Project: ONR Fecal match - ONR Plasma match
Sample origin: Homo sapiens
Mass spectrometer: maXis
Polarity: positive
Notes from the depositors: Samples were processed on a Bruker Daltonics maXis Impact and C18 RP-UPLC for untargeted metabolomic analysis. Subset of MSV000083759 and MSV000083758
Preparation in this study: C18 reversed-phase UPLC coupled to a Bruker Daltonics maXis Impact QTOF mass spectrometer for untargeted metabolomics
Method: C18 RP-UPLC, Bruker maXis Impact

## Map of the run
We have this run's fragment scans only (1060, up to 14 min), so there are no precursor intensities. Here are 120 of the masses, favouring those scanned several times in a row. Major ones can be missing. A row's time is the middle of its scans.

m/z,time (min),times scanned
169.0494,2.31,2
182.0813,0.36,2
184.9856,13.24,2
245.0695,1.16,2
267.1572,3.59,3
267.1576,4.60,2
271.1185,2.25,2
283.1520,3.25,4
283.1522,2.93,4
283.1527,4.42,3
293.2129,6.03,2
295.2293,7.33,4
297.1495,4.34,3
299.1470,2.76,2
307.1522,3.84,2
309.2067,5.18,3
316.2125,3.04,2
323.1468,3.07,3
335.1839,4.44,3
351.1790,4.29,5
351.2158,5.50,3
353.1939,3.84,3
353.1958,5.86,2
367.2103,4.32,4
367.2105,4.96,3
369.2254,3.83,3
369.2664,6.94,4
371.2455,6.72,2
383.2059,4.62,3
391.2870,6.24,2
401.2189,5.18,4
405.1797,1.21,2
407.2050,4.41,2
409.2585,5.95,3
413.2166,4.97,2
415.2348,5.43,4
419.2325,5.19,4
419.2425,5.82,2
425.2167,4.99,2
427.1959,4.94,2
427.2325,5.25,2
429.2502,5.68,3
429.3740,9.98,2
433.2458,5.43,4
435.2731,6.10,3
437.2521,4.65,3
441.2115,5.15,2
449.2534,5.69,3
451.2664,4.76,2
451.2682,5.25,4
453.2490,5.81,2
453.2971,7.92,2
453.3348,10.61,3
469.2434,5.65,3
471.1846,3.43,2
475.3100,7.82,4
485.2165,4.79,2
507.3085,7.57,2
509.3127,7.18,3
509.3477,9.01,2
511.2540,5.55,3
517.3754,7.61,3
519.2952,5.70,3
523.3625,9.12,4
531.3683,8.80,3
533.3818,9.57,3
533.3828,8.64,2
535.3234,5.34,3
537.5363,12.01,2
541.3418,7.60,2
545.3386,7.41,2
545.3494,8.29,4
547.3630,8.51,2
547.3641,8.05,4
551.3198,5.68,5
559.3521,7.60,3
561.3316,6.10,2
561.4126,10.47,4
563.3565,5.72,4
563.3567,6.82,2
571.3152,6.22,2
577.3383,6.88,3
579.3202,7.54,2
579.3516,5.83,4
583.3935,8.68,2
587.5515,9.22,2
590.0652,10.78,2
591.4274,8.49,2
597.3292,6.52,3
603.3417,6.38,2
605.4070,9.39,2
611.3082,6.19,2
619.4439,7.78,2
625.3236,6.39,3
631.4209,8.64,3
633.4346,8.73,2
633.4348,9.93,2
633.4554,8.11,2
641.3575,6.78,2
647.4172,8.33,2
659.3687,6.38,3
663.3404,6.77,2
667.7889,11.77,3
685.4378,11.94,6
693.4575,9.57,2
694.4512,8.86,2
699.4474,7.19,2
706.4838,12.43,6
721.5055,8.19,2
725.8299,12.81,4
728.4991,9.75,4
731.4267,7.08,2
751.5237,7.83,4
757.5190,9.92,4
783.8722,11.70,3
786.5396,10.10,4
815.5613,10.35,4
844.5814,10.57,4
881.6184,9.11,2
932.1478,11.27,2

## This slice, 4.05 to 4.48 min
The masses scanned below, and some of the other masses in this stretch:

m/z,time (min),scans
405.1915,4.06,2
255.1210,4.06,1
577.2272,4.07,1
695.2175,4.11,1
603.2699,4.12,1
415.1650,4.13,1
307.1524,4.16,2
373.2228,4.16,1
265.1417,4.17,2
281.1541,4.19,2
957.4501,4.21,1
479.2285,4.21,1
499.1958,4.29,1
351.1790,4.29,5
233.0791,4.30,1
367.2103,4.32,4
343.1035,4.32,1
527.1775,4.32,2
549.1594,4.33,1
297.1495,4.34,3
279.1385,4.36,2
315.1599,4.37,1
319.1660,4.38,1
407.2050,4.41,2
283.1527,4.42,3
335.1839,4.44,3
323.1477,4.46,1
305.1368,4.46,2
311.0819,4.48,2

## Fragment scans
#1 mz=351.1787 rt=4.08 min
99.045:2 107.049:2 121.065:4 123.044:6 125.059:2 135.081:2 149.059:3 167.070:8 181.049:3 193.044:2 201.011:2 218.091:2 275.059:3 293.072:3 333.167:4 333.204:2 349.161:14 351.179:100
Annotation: Losses from the precursor: H2O to 333.167. Ion C17H28NaO6+, likely [M+Na]+ of C17H28O6; structure open. This scan alone may not settle the call.

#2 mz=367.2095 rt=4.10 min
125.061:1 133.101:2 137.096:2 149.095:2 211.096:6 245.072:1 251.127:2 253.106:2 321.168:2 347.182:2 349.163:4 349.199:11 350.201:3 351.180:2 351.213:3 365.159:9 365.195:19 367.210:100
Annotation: Losses from the precursor: H2O to 349.199. Tentative composition C18H32NaO6+. This scan alone may not settle the call.

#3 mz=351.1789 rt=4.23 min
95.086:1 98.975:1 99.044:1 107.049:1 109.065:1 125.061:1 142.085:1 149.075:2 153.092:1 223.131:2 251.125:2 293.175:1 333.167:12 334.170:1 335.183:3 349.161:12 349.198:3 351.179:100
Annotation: Losses from the precursor: H2O to 333.167. Assigned product ions: 333.167 C17H26NaO5+, 251.125 C12H20NaO4+. Tentative composition C17H28NaO6+.

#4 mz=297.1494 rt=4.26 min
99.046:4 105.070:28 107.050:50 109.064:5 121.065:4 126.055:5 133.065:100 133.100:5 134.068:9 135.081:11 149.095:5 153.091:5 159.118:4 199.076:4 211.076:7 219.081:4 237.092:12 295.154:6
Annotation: Assigned product ions: 237.092 C16H13O2+, 133.065 C9H9O+, 107.050 C7H7O+, 105.070 C8H9+. The ion is C19H21O3+. Class: Diarylheptanoids.

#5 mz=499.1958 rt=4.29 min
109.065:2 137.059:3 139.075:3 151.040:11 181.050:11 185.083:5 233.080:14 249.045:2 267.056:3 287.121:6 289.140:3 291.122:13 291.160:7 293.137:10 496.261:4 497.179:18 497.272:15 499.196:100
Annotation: Ion C25H32NaO9+, likely [M+Na]+ of C25H32O9; structure open. Another ion of the same compound would help confirm this.

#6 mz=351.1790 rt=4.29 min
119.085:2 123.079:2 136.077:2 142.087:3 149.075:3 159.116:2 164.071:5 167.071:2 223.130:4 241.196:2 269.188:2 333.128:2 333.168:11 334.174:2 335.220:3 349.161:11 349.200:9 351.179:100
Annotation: Losses from the precursor: H2O to 333.168. Ion C17H28NaO6+, likely [M+Na]+ of C17H28O6; structure open. This scan alone may not settle the call.

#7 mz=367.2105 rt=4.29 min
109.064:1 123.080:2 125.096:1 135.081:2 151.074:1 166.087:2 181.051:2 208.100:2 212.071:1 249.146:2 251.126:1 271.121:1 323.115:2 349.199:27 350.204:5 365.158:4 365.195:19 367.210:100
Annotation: Losses from the precursor: H2O to 349.199. Ion C18H32NaO6+, likely [M+Na]+ of C18H32O6; structure open.

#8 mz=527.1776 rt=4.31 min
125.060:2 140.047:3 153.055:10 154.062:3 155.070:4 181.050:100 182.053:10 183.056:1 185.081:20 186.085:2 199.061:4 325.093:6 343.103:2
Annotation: Tentatively COc1cc(C(=O)OCC2OC(Oc3cc(OC)c(OC)c(OC)c3)C(O)C(O)C2O)cc(OC)c1O or a related isomer (C24H30O13, [M+H]+). Class: Tannins.
Chance of each structure for C24H30O13 [M+H]+: 0.12 COc1cc(C(=O)OCC2OC(Oc3cc(OC)c(OC)c(OC)c3)C(O)C(O)C2O)cc(OC)c1O; 0.04 COc1cc(OC)c(OC2OC(COC(=O)c3cc(OC)c(O)c(OC)c3)C(O)C(O)C2O)c(OC)c1 (in silico); 0.84 something else

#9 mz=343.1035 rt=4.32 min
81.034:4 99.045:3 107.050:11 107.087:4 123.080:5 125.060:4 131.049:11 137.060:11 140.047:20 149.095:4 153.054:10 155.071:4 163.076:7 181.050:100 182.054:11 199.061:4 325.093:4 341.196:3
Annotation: Peaks explained: 181.050 C9H9O4+, 163.076 C10H11O2+, 153.054 C8H9O3+, 137.060 C8H9O2+, 131.049 C9H7O+, 107.050 C7H7O+. The ion is C15H19O9+.

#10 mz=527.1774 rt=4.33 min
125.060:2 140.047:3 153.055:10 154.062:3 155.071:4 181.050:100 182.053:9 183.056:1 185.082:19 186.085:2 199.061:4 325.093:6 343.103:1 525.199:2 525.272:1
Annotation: Peaks explained: 325.093 C15H17O8+, 185.082 C9H13O4+, 181.050 C9H9O4+, 153.055 C8H9O3+. Tentatively COc1cc(C(=O)OCC2OC(Oc3cc(OC)c(OC)c(OC)c3)C(O)C(O)C2O)cc(OC)c1O or a related isomer (C24H30O13, [M+H]+). Class: Tannins.
Chance of each structure for C24H30O13 [M+H]+: 0.12 COc1cc(C(=O)OCC2OC(Oc3cc(OC)c(OC)c(OC)c3)C(O)C(O)C2O)cc(OC)c1O; 0.04 COc1cc(OC)c(OC2OC(COC(=O)c3cc(OC)c(O)c(OC)c3)C(O)C(O)C2O)c(OC)c1 (in silico); 0.84 something else

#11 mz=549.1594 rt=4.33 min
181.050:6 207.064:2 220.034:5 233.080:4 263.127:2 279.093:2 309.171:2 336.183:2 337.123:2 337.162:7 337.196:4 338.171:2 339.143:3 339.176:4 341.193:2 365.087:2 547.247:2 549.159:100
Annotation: Appears at about the same time as scan 8, and the two masses fit one molecule, C24H30O13, as [M+H]+ there and [M+Na]+ here. Tentatively COc1cc(C(=O)OCC2OC(Oc3cc(OC)c(OC)c(OC)c3)C(O)C(O)C2O)cc(OC)c1O or a related isomer (C24H30O13, [M+Na]+). Class: Tannins. Another ion of the same compound would help confirm this.

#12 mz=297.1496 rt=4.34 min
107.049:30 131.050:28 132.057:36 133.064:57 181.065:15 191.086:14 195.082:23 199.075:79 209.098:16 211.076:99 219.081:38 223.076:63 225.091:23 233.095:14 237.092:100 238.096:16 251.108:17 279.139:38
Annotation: Losses from the precursor: H2O to 279.139, C2H6O to 251.108. Fragment formulas: 237.092 C16H13O2+, 211.076 C14H11O2+, 199.075 C13H11O2+. Ion C19H21O3+, likely [M+H]+ of C19H20O3; structure open.

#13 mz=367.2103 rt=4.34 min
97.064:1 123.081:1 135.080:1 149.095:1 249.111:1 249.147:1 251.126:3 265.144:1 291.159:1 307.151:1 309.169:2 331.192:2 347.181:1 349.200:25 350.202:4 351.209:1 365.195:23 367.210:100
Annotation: Losses from the precursor: H2O to 349.200. Assigned ions: 349.200 C18H30NaO5+, 251.126 C12H20NaO4+, 249.111 C12H18NaO4+, 123.081 C8H11O+. Tentative composition C18H32NaO6+.
Chance of each structure for C18H32O6 [M+Na]+: 0.06 delta14-9-PhytoF, CCC(O)C=CC(O)C1CC(O)C(CCCCCCCC(=O)O)O1; 0.04 delta10-13-PhytoF, CCC1OC(C(O)C=CC(O)CCCCCCCC(=O)O)CC1O; 0.90 something else

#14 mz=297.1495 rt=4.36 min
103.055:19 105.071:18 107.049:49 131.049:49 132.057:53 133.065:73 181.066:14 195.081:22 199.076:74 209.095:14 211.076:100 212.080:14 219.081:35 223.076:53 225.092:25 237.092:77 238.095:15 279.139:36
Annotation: Losses from the precursor: H2O to 279.139. Fragments: 237.092 C16H13O2+, 211.076 C14H11O2+, 199.076 C13H11O2+. Ion C19H21O3+, likely [M+H]+ of C19H20O3; structure open.

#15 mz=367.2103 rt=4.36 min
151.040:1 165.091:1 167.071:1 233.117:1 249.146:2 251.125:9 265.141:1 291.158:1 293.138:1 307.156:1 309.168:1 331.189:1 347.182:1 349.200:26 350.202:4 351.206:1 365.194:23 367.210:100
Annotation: Losses from the precursor: H2O to 349.200. Peaks explained: 349.200 C18H30NaO5+, 307.156 C15H24NaO5+, 293.138 C14H22NaO5+, 251.125 C12H20NaO4+, 249.146 C13H22NaO3+, 151.040 C8H7O3+. Tentative composition C18H32NaO6+.
Chance of each structure for C18H32O6 [M+Na]+: 0.06 delta14-9-PhytoF, CCC(O)C=CC(O)C1CC(O)C(CCCCCCCC(=O)O)O1; 0.04 delta10-13-PhytoF, CCC1OC(C(O)C=CC(O)CCCCCCCC(=O)O)CC1O; 0.90 something else

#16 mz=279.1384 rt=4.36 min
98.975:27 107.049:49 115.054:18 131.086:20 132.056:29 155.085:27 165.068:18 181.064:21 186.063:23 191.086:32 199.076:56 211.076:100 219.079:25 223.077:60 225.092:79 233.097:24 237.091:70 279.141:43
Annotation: Losses from the precursor: C3H6 to 237.091, C2H6O to 233.097, C4H8 to 223.077, C5H8 to 211.076. Peaks explained: 225.092 C15H13O2+, 211.076 C14H11O2+. Tentative composition C19H19O2+.

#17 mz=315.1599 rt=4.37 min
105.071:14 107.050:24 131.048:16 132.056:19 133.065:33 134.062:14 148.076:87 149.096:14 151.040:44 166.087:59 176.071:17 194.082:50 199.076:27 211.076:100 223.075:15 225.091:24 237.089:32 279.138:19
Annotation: Assigned product ions: 237.089 C16H13O2+, 211.076 C14H11O2+, 151.040 C8H7O3+, 133.065 C9H9O+. Ion C19H23O4+, likely [M+H]+ of C19H22O4; structure open.

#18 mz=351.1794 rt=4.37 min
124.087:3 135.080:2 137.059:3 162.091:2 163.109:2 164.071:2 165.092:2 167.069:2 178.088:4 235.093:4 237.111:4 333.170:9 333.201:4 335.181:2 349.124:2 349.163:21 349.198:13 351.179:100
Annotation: Losses from the precursor: H2O to 333.170. Tentative composition C17H28NaO6+. This scan alone may not settle the call.

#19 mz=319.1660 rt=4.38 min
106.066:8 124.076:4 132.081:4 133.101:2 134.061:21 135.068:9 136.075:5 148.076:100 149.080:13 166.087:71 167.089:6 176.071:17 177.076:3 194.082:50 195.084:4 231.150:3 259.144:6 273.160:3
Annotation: Fragments: 194.082 C10H12NO3+, 176.071 C10H10NO2+, 166.087 C9H12NO2+, 148.076 C9H10NO+, 134.061 C8H8NO+, 106.066 C7H8N+. Ion C17H23N2O4+, likely [M+H]+ of C17H22N2O4; structure open.

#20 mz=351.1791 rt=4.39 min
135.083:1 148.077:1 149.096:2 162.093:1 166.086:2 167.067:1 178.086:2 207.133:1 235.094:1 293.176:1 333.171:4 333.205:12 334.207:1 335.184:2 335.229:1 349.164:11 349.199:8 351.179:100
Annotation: Losses from the precursor: H2O to 333.171. The ion is C17H28NaO6+. This scan alone may not settle the call.

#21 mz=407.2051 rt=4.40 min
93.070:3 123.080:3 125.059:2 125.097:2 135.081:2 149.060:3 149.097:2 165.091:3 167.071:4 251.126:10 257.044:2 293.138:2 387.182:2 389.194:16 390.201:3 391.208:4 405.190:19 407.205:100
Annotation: Losses from the precursor: H2O to 389.194. Assigned product ions: 389.194 C22H29O6+, 251.126 C14H19O4+, 167.071 C9H11O3+. Tentative composition C22H31O7+.

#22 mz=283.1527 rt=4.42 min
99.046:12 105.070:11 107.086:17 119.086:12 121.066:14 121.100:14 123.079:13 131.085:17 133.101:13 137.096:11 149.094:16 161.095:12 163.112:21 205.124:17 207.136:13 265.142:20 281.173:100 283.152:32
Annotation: Losses from the precursor: H2O to 265.142, C6H10O4 to 137.096, C6H10O5 to 121.100. Assigned product ions: 265.142 C15H21O4+, 205.124 C13H17O2+, 163.112 C11H15O+, 131.085 C10H11+, 121.100 C9H13+, 107.086 C8H11+. Tentative composition C15H23O5+.
Chance of each structure for C15H22O5 [M+H]+: 0.26 artemisinin, CC1CCC2C(C)C(=O)OC3OC4(C)CCC1C32OO4; 0.74 something else

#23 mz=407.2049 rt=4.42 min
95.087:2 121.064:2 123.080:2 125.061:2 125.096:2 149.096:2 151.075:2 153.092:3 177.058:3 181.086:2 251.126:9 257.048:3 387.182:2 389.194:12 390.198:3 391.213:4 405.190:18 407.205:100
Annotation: Losses from the precursor: H2O to 389.194. Tentative composition C20H32NaO7+. This scan alone may not settle the call.

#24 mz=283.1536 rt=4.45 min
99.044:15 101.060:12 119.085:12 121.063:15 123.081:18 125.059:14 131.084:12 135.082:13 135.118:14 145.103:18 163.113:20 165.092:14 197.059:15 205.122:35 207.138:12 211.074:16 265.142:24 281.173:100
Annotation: Losses from the precursor: H2O to 265.142. Tentative composition C15H23O5+. This scan alone may not settle the call.
Chance of each structure for C15H22O5 [M+H]+: 0.19 artemisinin, CC1CCC2C(C)C(=O)OC3OC4(C)CCC1C32OO4; 0.81 something else

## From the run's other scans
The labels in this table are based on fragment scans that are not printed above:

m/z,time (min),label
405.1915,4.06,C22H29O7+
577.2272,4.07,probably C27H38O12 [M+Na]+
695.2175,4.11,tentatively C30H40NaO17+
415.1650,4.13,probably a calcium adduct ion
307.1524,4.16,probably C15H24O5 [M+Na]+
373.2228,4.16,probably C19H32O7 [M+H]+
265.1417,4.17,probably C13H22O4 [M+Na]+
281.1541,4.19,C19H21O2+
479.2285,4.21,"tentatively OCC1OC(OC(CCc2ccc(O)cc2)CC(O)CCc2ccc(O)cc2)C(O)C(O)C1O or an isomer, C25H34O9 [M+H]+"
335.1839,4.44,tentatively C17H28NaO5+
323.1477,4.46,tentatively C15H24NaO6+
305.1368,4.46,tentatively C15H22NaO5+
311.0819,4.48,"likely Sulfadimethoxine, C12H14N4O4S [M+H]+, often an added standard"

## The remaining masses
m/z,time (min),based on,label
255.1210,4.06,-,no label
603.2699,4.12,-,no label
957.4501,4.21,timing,probably [2M+H]+ of the molecule that gives 479.2285 (C25H34O9)
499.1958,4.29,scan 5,probably C25H32O9 [M+Na]+
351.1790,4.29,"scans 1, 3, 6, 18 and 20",probably C17H28O6 [M+Na]+
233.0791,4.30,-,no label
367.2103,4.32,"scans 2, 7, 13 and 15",probably C18H32O6 [M+Na]+
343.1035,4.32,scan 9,C15H19O9+
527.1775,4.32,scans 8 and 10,"tentatively COc1cc(C(=O)OCC2OC(Oc3cc(OC)c(OC)c(OC)c3)C(O)C(O)C2O)cc(OC)c1O or an isomer, C24H30O13 [M+H]+"
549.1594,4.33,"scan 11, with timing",probably [M+Na]+ of the molecule that gives 527.1775 (C24H30O13)
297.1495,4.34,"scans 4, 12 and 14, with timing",probably [M+H-H2O]+ of the molecule that gives 315.1599 (C19H22O4)
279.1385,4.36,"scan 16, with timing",probably [M+H-2H2O]+ of the molecule that gives 315.1599 (C19H22O4)
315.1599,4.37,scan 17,probably C19H22O4 [M+H]+
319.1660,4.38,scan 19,probably C17H22N2O4 [M+H]+
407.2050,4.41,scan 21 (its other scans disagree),tentatively C22H31O7+
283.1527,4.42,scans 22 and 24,tentatively C15H23O5+

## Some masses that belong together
- At 4.21 min, 2 masses probably come from one molecule, tentatively OCC1OC(OC(CCc2ccc(O)cc2)CC(O)CCc2ccc(O)cc2)C(O)C(O)C1O or an isomer (C25H34O9): 479.2285 [M+H]+ and 957.4501 [2M+H]+.
- At 4.32 min, 2 masses probably come from one molecule, tentatively COc1cc(C(=O)OCC2OC(Oc3cc(OC)c(OC)c(OC)c3)C(O)C(O)C2O)cc(OC)c1O or an isomer (C24H30O13): 527.1775 [M+H]+ and 549.1594 [M+Na]+.
- At 4.37 min, 3 masses probably come from one molecule, C19H22O4: 315.1599 [M+H]+, 297.1495 [M+H-H2O]+ and 279.1385 [M+H-2H2O]+.